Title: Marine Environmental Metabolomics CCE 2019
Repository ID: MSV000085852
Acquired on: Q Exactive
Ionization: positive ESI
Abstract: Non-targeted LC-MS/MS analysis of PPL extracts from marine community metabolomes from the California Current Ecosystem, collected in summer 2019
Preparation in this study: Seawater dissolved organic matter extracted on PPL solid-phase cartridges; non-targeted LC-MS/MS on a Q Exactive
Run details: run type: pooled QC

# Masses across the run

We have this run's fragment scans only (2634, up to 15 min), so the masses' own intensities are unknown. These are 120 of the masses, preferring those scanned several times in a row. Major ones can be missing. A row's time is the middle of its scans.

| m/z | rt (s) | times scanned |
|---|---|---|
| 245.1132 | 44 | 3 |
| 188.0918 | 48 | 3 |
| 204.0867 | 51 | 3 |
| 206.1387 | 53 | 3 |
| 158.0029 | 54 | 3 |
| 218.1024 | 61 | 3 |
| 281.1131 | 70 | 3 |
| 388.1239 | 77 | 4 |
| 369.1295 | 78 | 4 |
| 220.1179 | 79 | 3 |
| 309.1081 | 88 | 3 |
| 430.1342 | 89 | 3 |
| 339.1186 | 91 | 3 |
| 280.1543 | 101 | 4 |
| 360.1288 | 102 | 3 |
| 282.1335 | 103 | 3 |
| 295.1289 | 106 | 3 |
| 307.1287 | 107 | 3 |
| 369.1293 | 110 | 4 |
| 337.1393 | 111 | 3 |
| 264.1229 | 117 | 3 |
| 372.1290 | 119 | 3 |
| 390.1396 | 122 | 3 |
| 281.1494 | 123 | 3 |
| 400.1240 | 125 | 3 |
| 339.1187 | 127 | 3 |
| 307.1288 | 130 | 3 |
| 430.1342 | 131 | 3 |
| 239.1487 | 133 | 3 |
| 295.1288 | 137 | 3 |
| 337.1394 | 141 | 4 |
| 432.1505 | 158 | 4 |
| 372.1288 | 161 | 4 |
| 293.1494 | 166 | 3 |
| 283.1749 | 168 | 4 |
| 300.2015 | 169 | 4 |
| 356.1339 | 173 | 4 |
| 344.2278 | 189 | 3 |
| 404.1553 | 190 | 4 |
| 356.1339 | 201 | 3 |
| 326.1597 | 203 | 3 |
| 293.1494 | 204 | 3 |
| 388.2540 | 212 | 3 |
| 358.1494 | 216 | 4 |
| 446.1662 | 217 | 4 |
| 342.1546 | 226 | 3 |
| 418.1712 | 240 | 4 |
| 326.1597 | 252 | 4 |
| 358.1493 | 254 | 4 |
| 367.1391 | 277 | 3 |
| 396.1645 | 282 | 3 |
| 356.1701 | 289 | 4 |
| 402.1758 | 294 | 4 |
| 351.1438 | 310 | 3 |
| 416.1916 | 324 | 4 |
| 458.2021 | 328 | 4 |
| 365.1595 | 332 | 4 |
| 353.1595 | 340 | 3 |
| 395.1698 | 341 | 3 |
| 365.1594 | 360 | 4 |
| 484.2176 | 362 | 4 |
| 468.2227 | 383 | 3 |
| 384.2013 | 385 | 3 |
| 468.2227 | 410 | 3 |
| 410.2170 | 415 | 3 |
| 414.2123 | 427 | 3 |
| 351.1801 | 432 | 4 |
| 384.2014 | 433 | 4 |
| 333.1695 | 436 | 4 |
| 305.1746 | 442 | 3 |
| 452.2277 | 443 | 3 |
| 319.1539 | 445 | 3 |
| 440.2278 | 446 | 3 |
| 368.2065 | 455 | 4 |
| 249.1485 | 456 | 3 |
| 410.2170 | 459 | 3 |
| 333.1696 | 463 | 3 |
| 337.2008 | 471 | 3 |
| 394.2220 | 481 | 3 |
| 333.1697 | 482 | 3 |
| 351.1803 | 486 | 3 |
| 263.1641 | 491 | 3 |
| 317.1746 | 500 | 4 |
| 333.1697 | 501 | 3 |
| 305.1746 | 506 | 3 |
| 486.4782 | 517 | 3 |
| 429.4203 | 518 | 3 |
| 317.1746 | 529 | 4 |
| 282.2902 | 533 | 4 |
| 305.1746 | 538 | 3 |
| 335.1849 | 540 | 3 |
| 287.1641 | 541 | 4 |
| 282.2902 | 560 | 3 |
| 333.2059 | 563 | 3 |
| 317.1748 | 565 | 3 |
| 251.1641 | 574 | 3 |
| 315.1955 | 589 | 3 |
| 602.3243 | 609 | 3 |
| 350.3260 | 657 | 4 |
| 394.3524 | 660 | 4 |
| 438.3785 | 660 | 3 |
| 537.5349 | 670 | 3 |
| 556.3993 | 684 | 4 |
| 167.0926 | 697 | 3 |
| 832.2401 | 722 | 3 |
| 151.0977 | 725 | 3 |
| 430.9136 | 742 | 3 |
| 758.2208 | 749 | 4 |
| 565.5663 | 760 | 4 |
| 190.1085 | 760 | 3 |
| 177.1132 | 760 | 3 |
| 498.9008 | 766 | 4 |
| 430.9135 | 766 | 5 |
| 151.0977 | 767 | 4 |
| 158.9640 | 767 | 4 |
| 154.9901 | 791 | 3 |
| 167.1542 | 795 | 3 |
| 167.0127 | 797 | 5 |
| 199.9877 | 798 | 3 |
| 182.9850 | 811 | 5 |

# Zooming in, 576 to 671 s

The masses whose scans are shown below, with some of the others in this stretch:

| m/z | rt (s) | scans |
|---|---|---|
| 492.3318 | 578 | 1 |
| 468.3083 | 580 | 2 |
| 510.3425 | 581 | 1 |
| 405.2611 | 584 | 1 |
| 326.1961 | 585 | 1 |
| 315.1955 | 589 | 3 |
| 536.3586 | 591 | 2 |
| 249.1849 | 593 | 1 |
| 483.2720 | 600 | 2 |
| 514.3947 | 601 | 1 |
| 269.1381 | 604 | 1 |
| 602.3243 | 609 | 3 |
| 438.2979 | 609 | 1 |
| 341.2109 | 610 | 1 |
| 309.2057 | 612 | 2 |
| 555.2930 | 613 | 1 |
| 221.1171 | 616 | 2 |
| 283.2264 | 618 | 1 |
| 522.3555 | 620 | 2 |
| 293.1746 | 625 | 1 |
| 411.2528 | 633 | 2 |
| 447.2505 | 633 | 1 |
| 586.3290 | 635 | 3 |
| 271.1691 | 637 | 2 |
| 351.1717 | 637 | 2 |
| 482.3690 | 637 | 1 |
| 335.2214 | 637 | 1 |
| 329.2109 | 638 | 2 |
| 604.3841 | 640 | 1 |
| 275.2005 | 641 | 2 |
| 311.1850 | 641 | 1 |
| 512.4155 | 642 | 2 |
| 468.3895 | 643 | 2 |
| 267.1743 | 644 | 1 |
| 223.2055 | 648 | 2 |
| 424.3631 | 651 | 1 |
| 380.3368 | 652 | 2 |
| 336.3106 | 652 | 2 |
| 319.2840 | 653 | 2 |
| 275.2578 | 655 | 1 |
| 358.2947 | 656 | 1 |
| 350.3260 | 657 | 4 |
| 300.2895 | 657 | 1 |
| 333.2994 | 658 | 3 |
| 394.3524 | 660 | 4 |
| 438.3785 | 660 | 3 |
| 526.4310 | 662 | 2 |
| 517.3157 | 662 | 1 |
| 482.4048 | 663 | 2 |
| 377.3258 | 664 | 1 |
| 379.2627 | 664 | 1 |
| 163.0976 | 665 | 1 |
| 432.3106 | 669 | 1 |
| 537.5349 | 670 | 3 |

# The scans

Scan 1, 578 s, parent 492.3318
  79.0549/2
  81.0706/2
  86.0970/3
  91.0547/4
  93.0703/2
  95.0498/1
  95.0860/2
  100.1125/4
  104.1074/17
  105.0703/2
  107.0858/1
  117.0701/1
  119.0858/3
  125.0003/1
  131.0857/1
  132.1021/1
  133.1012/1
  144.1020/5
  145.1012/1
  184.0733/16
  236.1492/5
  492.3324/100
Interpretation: Fragments are those of a lyso-DGTS or lyso-DGTA betaine lipid. Mass fits LDGTS 18:5, C28H45NO6, as [M+H]+. The chain is known only by its carbons and double bonds.
Peak assignments: 79.0549 C6H7+ | 81.0706 C6H9+ | 91.0547 C7H7+ | 93.0703 C7H9+ | 95.0498 C6H7O+ | 95.0860 C7H11+ | 100.1125 C6H14N+ | 105.0703 C8H9+ | 107.0858 C8H11+ | 117.0701 C9H9+ | 119.0858 C9H11+ | 131.0857 C10H11+ | 132.1021 C6H14NO2+ | 144.1020 C7H14NO2+ | 236.1492 C10H22NO5+ | 492.3324 C28H46NO6+ (precursor)

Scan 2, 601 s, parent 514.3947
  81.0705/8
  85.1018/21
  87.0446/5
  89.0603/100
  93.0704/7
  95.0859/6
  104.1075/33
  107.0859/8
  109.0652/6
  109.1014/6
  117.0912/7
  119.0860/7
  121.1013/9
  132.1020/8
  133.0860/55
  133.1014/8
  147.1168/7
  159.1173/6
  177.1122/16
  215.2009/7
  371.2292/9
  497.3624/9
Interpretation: Composition C25H56NO9+; not identified further. Likely class: Organooxygen compounds.
Peak assignments: 81.0705 C6H9+ | 85.1018 C6H13+ | 87.0446 C4H7O2+ | 89.0603 C4H9O2+ | 93.0704 C7H9+ | 95.0859 C7H11+ | 107.0859 C8H11+ | 109.0652 C7H9O+ | 109.1014 C8H13+ | 117.0912 C6H13O2+ | 119.0860 C9H11+ | 121.1013 C9H13+ | 147.1168 C11H15+ | 159.1173 C12H15+ | 177.1122 C8H17O4+ | 215.2009 C13H27O2+ | 371.2292 C16H35O9+ (C9H21N lost)

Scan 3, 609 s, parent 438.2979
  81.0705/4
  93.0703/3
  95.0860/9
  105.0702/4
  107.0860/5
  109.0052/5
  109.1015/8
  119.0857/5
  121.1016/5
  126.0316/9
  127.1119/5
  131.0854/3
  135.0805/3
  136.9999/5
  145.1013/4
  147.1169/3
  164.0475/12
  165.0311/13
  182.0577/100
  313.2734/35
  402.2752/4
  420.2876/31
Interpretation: Likely formula C21H44NO6P ([M+H]+, ion C21H45NO6P+).
Peak assignments: 81.0705 C6H9+ | 95.0860 C7H11+ | 107.0860 C8H11+ | 109.0052 C2H6O3P+ | 109.1015 C8H13+ | 119.0857 C9H11+ | 121.1016 C9H13+ | 126.0316 C2H9NO3P+ | 127.1119 C8H15O+ | 136.9999 C3H6O4P+ | 164.0475 C5H11NO3P+ | 165.0311 C5H10O4P+ | 182.0577 C5H13NO4P+ | 420.2876 C21H43NO5P+ (H2O lost)

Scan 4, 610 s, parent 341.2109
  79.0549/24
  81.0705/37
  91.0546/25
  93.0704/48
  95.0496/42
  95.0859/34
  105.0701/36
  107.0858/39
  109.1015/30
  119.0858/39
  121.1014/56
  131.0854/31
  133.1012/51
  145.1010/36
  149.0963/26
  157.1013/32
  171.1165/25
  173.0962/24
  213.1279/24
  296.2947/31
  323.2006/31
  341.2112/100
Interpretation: Composition C22H29O3+; not identified further.
Peak assignments: 79.0549 C6H7+ | 81.0705 C6H9+ | 91.0546 C7H7+ | 93.0704 C7H9+ | 95.0496 C6H7O+ | 95.0859 C7H11+ | 105.0701 C8H9+ | 107.0858 C8H11+ | 109.1015 C8H13+ | 119.0858 C9H11+ | 121.1014 C9H13+ | 131.0854 C10H11+ | 149.0963 C10H13O+ (C12H16O2 lost) | 157.1013 C12H13+ (C10H16O3 lost) | 171.1165 C13H15+ (C9H14O3 lost) | 173.0962 C12H13O+ (C10H16O2 lost) | 213.1279 C15H17O+ (C7H12O2 lost) | 341.2112 C22H29O3+ (precursor)

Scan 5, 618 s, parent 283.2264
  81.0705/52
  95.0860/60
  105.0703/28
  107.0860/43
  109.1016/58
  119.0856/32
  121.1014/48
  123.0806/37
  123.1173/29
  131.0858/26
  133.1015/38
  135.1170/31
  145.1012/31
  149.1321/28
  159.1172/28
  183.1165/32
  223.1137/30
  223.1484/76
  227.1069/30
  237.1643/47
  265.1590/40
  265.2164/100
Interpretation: Composition C17H31O3+; not identified further.
Peak assignments: 81.0705 C6H9+ | 95.0860 C7H11+ (C10H20O3 lost) | 105.0703 C8H9+ | 107.0860 C8H11+ (C9H20O3 lost) | 109.1016 C8H13+ (C9H18O3 lost) | 119.0856 C9H11+ | 121.1014 C9H13+ (C8H18O3 lost) | 123.0806 C8H11O+ (C9H20O2 lost) | 123.1173 C9H15+ (C8H16O3 lost) | 131.0858 C10H11+ | 135.1170 C10H15+ (C7H16O3 lost) | 149.1321 C11H17+ (C6H14O3 lost) | 265.2164 C17H29O2+ (H2O lost)

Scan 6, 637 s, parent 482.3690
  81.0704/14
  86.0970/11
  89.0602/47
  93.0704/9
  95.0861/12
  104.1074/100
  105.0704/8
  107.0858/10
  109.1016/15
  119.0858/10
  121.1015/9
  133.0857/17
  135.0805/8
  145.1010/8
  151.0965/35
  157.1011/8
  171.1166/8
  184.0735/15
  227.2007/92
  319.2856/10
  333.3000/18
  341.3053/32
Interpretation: Composition C24H52NO8+; not identified further.
Peak assignments: 81.0704 C6H9+ | 89.0602 C4H9O2+ | 93.0704 C7H9+ | 95.0861 C7H11+ | 105.0704 C8H9+ | 107.0858 C8H11+ | 109.1016 C8H13+ | 119.0858 C9H11+ | 121.1015 C9H13+ | 135.0805 C9H11O+ | 151.0965 C6H15O4+ | 157.1011 C12H13+ | 171.1166 C13H15+ | 227.2007 C14H27O2+ | 319.2856 C18H39O4+ (C6H13NO4 lost) | 341.3053 C21H41O3+

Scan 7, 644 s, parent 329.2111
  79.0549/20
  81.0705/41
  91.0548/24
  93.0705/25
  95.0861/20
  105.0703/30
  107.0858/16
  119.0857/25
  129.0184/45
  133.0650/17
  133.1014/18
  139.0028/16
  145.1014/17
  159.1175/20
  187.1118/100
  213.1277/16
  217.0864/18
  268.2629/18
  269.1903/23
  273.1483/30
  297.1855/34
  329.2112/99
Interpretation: Composition C21H29O3+; not identified further.
Peak assignments: 79.0549 C6H7+ | 81.0705 C6H9+ | 91.0548 C7H7+ | 93.0705 C7H9+ | 95.0861 C7H11+ | 105.0703 C8H9+ | 107.0858 C8H11+ | 119.0857 C9H11+ | 133.0650 C9H9O+ (C12H20O2 lost) | 159.1175 C12H15+ (C9H14O3 lost) | 187.1118 C13H15O+ (C8H14O2 lost) | 213.1277 C15H17O+ (C6H12O2 lost) | 217.0864 C13H13O3+ (C8H16 lost) | 269.1903 C19H25O+ (C2H4O2 lost) | 297.1855 C20H25O2+ (CH4O lost) | 329.2112 C21H29O3+ (precursor)

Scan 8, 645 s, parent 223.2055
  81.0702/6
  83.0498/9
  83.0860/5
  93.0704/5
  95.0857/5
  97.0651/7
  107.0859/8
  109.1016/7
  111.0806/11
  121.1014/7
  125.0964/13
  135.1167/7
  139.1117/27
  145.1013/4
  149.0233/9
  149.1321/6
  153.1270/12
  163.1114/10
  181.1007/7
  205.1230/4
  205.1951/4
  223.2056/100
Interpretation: Likely formula C15H26O ([M+H]+, ion C15H27O+).
Peak assignments: 81.0702 C6H9+ (C9H18O lost) | 83.0498 C5H7O+ (C10H20 lost) | 83.0860 C6H11+ (C9H16O lost) | 93.0704 C7H9+ (C8H18O lost) | 95.0857 C7H11+ (C8H16O lost) | 97.0651 C6H9O+ (C9H18 lost) | 107.0859 C8H11+ (C7H16O lost) | 109.1016 C8H13+ (C7H14O lost) | 111.0806 C7H11O+ (C8H16 lost) | 121.1014 C9H13+ (C6H14O lost) | 125.0964 C8H13O+ (C7H14 lost) | 135.1167 C10H15+ (C5H12O lost) | 139.1117 C9H15O+ (C6H12 lost) | 149.1321 C11H17+ (C4H10O lost) | 153.1270 C10H17O+ (C5H10 lost) | 205.1951 C15H25+ (H2O lost) | 223.2056 C15H27O+ (precursor)

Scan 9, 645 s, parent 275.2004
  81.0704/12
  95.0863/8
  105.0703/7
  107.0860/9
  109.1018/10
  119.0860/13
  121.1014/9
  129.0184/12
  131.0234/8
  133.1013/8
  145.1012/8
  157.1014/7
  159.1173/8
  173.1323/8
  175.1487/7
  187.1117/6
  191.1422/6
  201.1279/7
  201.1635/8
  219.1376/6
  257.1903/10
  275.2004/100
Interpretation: Composition C18H27O2+; not identified further.
Peak assignments: 81.0704 C6H9+ (C12H18O2 lost) | 95.0863 C7H11+ (C11H16O2 lost) | 105.0703 C8H9+ (C10H18O2 lost) | 107.0860 C8H11+ (C10H16O2 lost) | 109.1018 C8H13+ (C10H14O2 lost) | 119.0860 C9H11+ (C9H16O2 lost) | 121.1014 C9H13+ (C9H14O2 lost) | 157.1014 C12H13+ (C6H14O2 lost) | 159.1173 C12H15+ (C6H12O2 lost) | 173.1323 C13H17+ (C5H10O2 lost) | 175.1487 C13H19+ (C5H8O2 lost) | 187.1117 C13H15O+ (C5H12O lost) | 201.1279 C14H17O+ (C4H10O lost) | 201.1635 C15H21+ (C3H6O2 lost) | 257.1903 C18H25O+ (H2O lost) | 275.2004 C18H27O2+ (precursor)

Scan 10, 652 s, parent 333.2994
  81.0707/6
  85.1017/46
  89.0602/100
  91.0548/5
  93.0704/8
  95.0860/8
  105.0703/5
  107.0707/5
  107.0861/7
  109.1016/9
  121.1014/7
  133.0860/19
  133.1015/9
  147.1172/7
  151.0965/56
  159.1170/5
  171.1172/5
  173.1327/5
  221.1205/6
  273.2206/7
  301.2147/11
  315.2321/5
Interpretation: Likely formula C19H40O4 ([M+H]+, ion C19H41O4+). Likely class: Organooxygen compounds.
Structure candidates for C19H40O4 [M+H]+, most likely first: 2-[2-(2-tridecoxyethoxy)ethoxy]ethanol, CCCCCCCCCCCCCOCCOCCOCCO (0.51) | not listed (0.49)
Peak assignments: 81.0707 C6H9+ | 85.1017 C6H13+ | 91.0548 C7H7+ | 93.0704 C7H9+ | 95.0860 C7H11+ | 105.0703 C8H9+ | 107.0707 C4H11O3+ | 107.0861 C8H11+ | 109.1016 C8H13+ | 121.1014 C9H13+ | 147.1172 C11H15+ | 151.0965 C6H15O4+ (C13H26 lost)

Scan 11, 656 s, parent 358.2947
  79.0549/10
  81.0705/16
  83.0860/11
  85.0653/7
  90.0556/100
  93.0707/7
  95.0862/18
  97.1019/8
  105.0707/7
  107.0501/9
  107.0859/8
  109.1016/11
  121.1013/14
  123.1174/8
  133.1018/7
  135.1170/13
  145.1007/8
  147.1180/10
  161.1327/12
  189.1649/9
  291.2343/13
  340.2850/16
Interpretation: Composition C20H40NO4+; not identified further. Likely class: Carboxylic acids and derivatives.
Peak assignments: 79.0549 C6H7+ | 81.0705 C6H9+ | 83.0860 C6H11+ | 85.0653 C5H9O+ | 90.0556 C3H8NO2+ | 93.0707 C7H9+ | 95.0862 C7H11+ | 97.1019 C7H13+ | 105.0707 C8H9+ | 107.0501 C7H7O+ | 107.0859 C8H11+ | 109.1016 C8H13+ | 121.1013 C9H13+ | 123.1174 C9H15+ | 135.1170 C10H15+ | 147.1180 C11H15+ | 161.1327 C12H17+ | 189.1649 C14H21+ | 340.2850 C20H38NO3+ (H2O lost)

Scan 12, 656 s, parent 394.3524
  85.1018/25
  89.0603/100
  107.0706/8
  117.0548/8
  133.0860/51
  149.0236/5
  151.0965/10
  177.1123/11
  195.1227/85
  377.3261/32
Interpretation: Likely formula C21H44O5 ([M+NH4]+, ion C21H48NO5+). Likely class: Organooxygen compounds.
Structure candidates for C21H44O5 [M+NH4]+, most likely first: 2-[2-[2-(2-tridecoxyethoxy)ethoxy]ethoxy]ethanol, CCCCCCCCCCCCCOCCOCCOCCOCCO (0.13) | 2-[2-[2-(2-tridecan-7-yloxyethoxy)ethoxy]ethoxy]ethanol, CCCCCCC(CCCCCC)OCCOCCOCCOCCO (0.06) | CCCCCCCCCCCC(C)OCCOCCOCCOCCO (in silico) (0.04) | not listed (0.77)
Peak assignments: 85.1018 C6H13+ | 107.0706 C4H11O3+ | 117.0548 C5H9O3+ | 151.0965 C6H15O4+ | 195.1227 C8H19O5+ (C13H29N lost)

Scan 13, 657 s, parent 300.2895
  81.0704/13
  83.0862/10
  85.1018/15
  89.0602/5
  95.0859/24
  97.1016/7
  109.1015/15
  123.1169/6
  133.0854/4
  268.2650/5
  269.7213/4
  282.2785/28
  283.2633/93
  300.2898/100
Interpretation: Composition C18H38NO2+; not identified further. Likely class: Organonitrogen compounds.
Peak assignments: 81.0704 C6H9+ | 83.0862 C6H11+ | 85.1018 C6H13+ | 95.0859 C7H11+ | 97.1016 C7H13+ | 109.1015 C8H13+ | 123.1169 C9H15+ | 268.2650 C17H34NO+ (CH4O lost) | 283.2633 C18H35O2+ (NH3 lost) | 300.2898 C18H38NO2+ (precursor)

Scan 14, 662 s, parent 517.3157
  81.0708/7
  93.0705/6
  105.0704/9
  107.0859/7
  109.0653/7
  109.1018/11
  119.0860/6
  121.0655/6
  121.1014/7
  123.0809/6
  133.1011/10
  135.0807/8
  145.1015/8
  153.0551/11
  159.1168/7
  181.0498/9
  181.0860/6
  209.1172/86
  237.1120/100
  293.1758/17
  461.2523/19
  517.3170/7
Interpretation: Composition C30H45O7+; not identified further.
Peak assignments: 81.0708 C6H9+ | 93.0705 C7H9+ | 105.0704 C8H9+ | 107.0859 C8H11+ | 109.0653 C7H9O+ | 109.1018 C8H13+ | 119.0860 C9H11+ | 121.0655 C8H9O+ | 121.1014 C9H13+ | 123.0809 C8H11O+ | 135.0807 C9H11O+ | 153.0551 C8H9O3+ | 159.1168 C12H15+ | 181.0498 C9H9O4+ | 181.0860 C10H13O3+ | 209.1172 C12H17O3+ | 237.1120 C13H17O4+ | 293.1758 C17H25O4+ | 517.3170 C30H45O7+ (precursor)

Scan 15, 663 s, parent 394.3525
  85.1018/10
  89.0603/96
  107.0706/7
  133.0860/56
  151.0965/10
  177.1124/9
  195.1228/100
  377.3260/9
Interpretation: Likely formula C21H44O5 ([M+NH4]+, ion C21H48NO5+). Likely class: Organooxygen compounds.
Structure candidates for C21H44O5 [M+NH4]+, most likely first: 2-[2-[2-(2-tridecoxyethoxy)ethoxy]ethoxy]ethanol, CCCCCCCCCCCCCOCCOCCOCCOCCO (0.13) | 2-[2-[2-(2-tridecan-7-yloxyethoxy)ethoxy]ethoxy]ethanol, CCCCCCC(CCCCCC)OCCOCCOCCOCCO (0.06) | CCCCCCCCCCCC(C)OCCOCCOCCOCCO (in silico) (0.04) | not listed (0.77)
Peak assignments: 85.1018 C6H13+ | 107.0706 C4H11O3+ | 151.0965 C6H15O4+ | 195.1228 C8H19O5+ (C13H29N lost)

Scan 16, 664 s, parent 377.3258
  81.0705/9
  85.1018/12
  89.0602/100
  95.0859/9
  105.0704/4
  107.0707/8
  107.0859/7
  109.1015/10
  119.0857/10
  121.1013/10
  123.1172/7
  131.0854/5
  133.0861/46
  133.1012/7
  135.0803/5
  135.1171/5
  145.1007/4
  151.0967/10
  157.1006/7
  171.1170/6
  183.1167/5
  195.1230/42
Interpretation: Comes out with scan 12, and together they fit one molecule, C21H44O5, as [M+NH4]+ there and [M+H]+ here. Tentatively 2-[2-[2-(2-tridecoxyethoxy)ethoxy]ethoxy]ethanol, CCCCCCCCCCCCCOCCOCCOCCOCCO or a related isomer (C21H44O5, [M+H]+). Likely class: Organooxygen compounds.
Peak assignments: 81.0705 C6H9+ | 85.1018 C6H13+ | 95.0859 C7H11+ | 105.0704 C8H9+ | 107.0707 C4H11O3+ | 107.0859 C8H11+ | 109.1015 C8H13+ | 119.0857 C9H11+ | 121.1013 C9H13+ | 123.1172 C9H15+ | 131.0854 C10H11+ | 135.0803 C9H11O+ | 135.1171 C10H15+ | 151.0967 C6H15O4+ | 195.1230 C8H19O5+ (C13H26 lost)

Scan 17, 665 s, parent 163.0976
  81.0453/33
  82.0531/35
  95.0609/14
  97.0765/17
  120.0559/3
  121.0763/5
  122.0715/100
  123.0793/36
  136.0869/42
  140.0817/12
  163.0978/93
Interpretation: Composition C8H11N4+; not identified further.
Peak assignments: 81.0453 C4H5N2+ (C4H6N2 lost) | 95.0609 C5H7N2+ (C3H4N2 lost) | 97.0765 C5H9N2+ (C3H2N2 lost) | 121.0763 C7H9N2+ (CH2N2 lost) | 122.0715 C6H8N3+ (C2H3N lost) | 123.0793 C6H9N3+• | 136.0869 C7H10N3+ (HCN lost) | 163.0978 C8H11N4+ (precursor)

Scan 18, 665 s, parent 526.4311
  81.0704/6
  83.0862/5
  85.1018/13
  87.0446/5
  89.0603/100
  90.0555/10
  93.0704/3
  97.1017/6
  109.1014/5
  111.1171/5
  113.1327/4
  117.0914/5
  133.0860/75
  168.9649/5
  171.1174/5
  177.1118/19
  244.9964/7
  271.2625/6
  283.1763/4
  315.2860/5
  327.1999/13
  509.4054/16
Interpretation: Likely formula C27H56O8 ([M+NH4]+, ion C27H60NO8+). Likely class: Organooxygen compounds.
Structure candidates for C27H56O8 [M+NH4]+, most likely first: CCCCCCCCCCCCCOCCOCCOCCOCCOCCOCCOCCO (0.19) | CCCCCCCCCCCC(C)OCCOCCOCCOCCOCCOCCOCCO (in silico) (0.10) | not listed (0.71)
Peak assignments: 81.0704 C6H9+ | 83.0862 C6H11+ | 85.1018 C6H13+ | 87.0446 C4H7O2+ | 97.1017 C7H13+ | 109.1014 C8H13+ | 111.1171 C8H15+ | 117.0914 C6H13O2+ | 171.1174 C13H15+ | 509.4054 C27H57O8+ (NH3 lost)

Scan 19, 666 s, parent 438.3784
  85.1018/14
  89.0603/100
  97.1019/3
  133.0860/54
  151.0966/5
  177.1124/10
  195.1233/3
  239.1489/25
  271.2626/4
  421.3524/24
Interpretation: Likely formula C23H48O6 ([M+NH4]+, ion C23H52NO6+). Likely class: Organooxygen compounds.
Peak assignments: 85.1018 C6H13+ | 151.0966 C6H15O4+ | 239.1489 C10H23O6+ (C13H29N lost)

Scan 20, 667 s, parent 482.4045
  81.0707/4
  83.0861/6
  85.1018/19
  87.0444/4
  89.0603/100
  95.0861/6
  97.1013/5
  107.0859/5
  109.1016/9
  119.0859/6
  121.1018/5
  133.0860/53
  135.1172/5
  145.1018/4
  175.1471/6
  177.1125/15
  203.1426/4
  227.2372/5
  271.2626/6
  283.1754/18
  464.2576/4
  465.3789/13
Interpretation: Likely formula C25H52O7 ([M+NH4]+, ion C25H56NO7+). Likely class: Organooxygen compounds.
Peak assignments: 81.0707 C6H9+ | 83.0861 C6H11+ | 85.1018 C6H13+ | 95.0861 C7H11+ | 97.1013 C7H13+ | 107.0859 C8H11+ | 109.1016 C8H13+ | 119.0859 C9H11+ | 121.1018 C9H13+ | 135.1172 C10H15+ | 227.2372 C15H31O+ | 283.1754 C12H27O7+ (C13H29N lost) | 465.3789 C25H53O7+ (NH3 lost)

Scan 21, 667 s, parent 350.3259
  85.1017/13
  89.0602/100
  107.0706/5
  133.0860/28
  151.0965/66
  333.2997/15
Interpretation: This mass peaks at the same time as that of scan 10, and together they fit one molecule, C19H40O4, as [M+H]+ there and [M+NH4]+ here. That would make the ion C19H44NO4+.
Structure candidates for C19H40O4 [M+NH4]+, most likely first: 2-[2-(2-tridecoxyethoxy)ethoxy]ethanol, CCCCCCCCCCCCCOCCOCCOCCO (0.53) | not listed (0.47)
Peak assignments: 85.1017 C6H13+ | 107.0706 C4H11O3+ | 151.0965 C6H15O4+ (C13H29N lost)

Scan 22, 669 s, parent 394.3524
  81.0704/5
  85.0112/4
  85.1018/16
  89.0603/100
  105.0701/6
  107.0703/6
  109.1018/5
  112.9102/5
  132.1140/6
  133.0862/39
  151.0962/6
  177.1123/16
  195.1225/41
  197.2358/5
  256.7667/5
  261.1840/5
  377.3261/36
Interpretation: Elutes with scan 16, and together they fit one molecule, C21H44O5, as [M+H]+ there and [M+NH4]+ here. So this ion is probably C21H48NO5+.
Structure candidates for C21H44O5 [M+NH4]+, most likely first: 2-[2-[2-(2-tridecoxyethoxy)ethoxy]ethoxy]ethanol, CCCCCCCCCCCCCOCCOCCOCCOCCO (0.13) | 2-[2-[2-(2-tridecan-7-yloxyethoxy)ethoxy]ethoxy]ethanol, CCCCCCC(CCCCCC)OCCOCCOCCOCCO (0.06) | CCCCCCCCCCCC(C)OCCOCCOCCOCCO (in silico) (0.04) | not listed (0.77)
Peak assignments: 81.0704 C6H9+ | 85.1018 C6H13+ | 105.0701 C8H9+ | 107.0703 C4H11O3+ | 109.1018 C8H13+ | 151.0962 C6H15O4+ | 195.1225 C8H19O5+ (C13H29N lost)

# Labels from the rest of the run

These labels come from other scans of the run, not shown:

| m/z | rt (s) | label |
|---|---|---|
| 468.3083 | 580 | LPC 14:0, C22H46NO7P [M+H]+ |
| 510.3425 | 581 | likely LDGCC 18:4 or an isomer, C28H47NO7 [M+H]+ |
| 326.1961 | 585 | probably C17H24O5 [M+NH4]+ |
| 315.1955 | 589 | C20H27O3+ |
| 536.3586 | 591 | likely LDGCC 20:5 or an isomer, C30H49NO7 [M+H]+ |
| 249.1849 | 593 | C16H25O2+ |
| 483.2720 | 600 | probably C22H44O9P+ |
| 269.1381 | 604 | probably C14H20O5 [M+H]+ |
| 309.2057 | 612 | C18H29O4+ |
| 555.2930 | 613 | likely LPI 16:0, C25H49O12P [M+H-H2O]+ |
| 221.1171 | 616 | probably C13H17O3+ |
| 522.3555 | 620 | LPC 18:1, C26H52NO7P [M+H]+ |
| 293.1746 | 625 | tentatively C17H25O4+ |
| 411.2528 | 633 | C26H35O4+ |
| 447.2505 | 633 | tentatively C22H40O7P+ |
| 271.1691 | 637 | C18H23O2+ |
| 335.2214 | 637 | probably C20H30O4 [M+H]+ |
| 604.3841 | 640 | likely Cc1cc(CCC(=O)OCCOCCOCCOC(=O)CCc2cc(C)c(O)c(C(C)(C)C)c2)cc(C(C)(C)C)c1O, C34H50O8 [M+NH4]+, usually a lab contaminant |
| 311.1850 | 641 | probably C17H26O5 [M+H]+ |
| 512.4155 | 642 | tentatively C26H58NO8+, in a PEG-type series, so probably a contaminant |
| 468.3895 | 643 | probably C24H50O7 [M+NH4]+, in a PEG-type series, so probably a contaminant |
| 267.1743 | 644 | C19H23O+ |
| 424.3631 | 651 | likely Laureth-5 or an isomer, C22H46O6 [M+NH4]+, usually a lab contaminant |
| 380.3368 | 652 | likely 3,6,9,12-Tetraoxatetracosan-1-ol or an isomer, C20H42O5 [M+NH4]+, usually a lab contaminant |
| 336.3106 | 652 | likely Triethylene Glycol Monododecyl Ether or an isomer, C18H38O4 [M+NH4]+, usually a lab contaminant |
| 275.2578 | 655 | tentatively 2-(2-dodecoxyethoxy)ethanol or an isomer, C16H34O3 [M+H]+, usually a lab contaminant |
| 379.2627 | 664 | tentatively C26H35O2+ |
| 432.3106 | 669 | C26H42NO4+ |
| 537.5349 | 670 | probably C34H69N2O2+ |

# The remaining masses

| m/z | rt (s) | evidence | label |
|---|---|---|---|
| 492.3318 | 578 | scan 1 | LDGTS 18:5, C28H45NO6 [M+H]+ |
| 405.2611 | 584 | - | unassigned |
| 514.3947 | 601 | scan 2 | C25H56NO9+ |
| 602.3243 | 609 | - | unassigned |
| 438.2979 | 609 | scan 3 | probably C21H44NO6P [M+H]+ |
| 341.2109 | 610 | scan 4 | C22H29O3+ |
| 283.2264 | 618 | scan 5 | C17H31O3+ |
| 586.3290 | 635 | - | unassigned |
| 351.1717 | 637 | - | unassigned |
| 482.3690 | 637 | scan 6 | C24H52NO8+ |
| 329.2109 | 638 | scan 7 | C21H29O3+ |
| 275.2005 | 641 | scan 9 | C18H27O2+ |
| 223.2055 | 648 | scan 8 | probably C15H26O [M+H]+ |
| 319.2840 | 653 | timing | probably [M+H]+ of the molecule that gives 336.3106 (likely Triethylene Glycol Monododecyl Ether or an isomer), usually a lab contaminant |
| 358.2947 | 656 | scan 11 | C20H40NO4+ |
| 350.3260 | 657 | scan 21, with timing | probably [M+NH4]+ of the molecule that gives 333.2994 (C19H40O4) |
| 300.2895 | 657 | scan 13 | C18H38NO2+ |
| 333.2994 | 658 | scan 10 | probably C19H40O4 [M+H]+ |
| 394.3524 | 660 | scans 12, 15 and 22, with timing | probably [M+NH4]+ of the molecule that gives 377.3258 (C21H44O5), usually a lab contaminant |
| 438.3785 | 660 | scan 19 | probably C23H48O6 [M+NH4]+, in a PEG-type series, so probably a contaminant |
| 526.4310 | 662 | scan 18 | probably C27H56O8 [M+NH4]+, in a PEG-type series, so probably a contaminant |
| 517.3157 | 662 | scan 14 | C30H45O7+ |
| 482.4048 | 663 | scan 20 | probably C25H52O7 [M+NH4]+, in a PEG-type series, so probably a contaminant |
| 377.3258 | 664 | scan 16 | tentatively 2-[2-[2-(2-tridecoxyethoxy)ethoxy]ethoxy]ethanol or an isomer, C21H44O5 [M+H]+, usually a lab contaminant |
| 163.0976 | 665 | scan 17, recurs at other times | C8H11N4+ (perhaps background, or a peak's tail) |

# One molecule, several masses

- At 652 s, 2 masses probably come from one molecule, likely Triethylene Glycol Monododecyl Ether or an isomer (C18H38O4), usually a lab contaminant: 336.3106 [M+NH4]+ and 319.2840 [M+H]+.
- At 658 s, 2 masses probably come from one molecule, C19H40O4: 333.2994 [M+H]+ and 350.3260 [M+NH4]+.
- At 664 s, 2 masses probably come from one molecule, tentatively 2-[2-[2-(2-tridecoxyethoxy)ethoxy]ethoxy]ethanol or an isomer (C21H44O5), usually a lab contaminant: 377.3258 [M+H]+ and 394.3524 [M+NH4]+.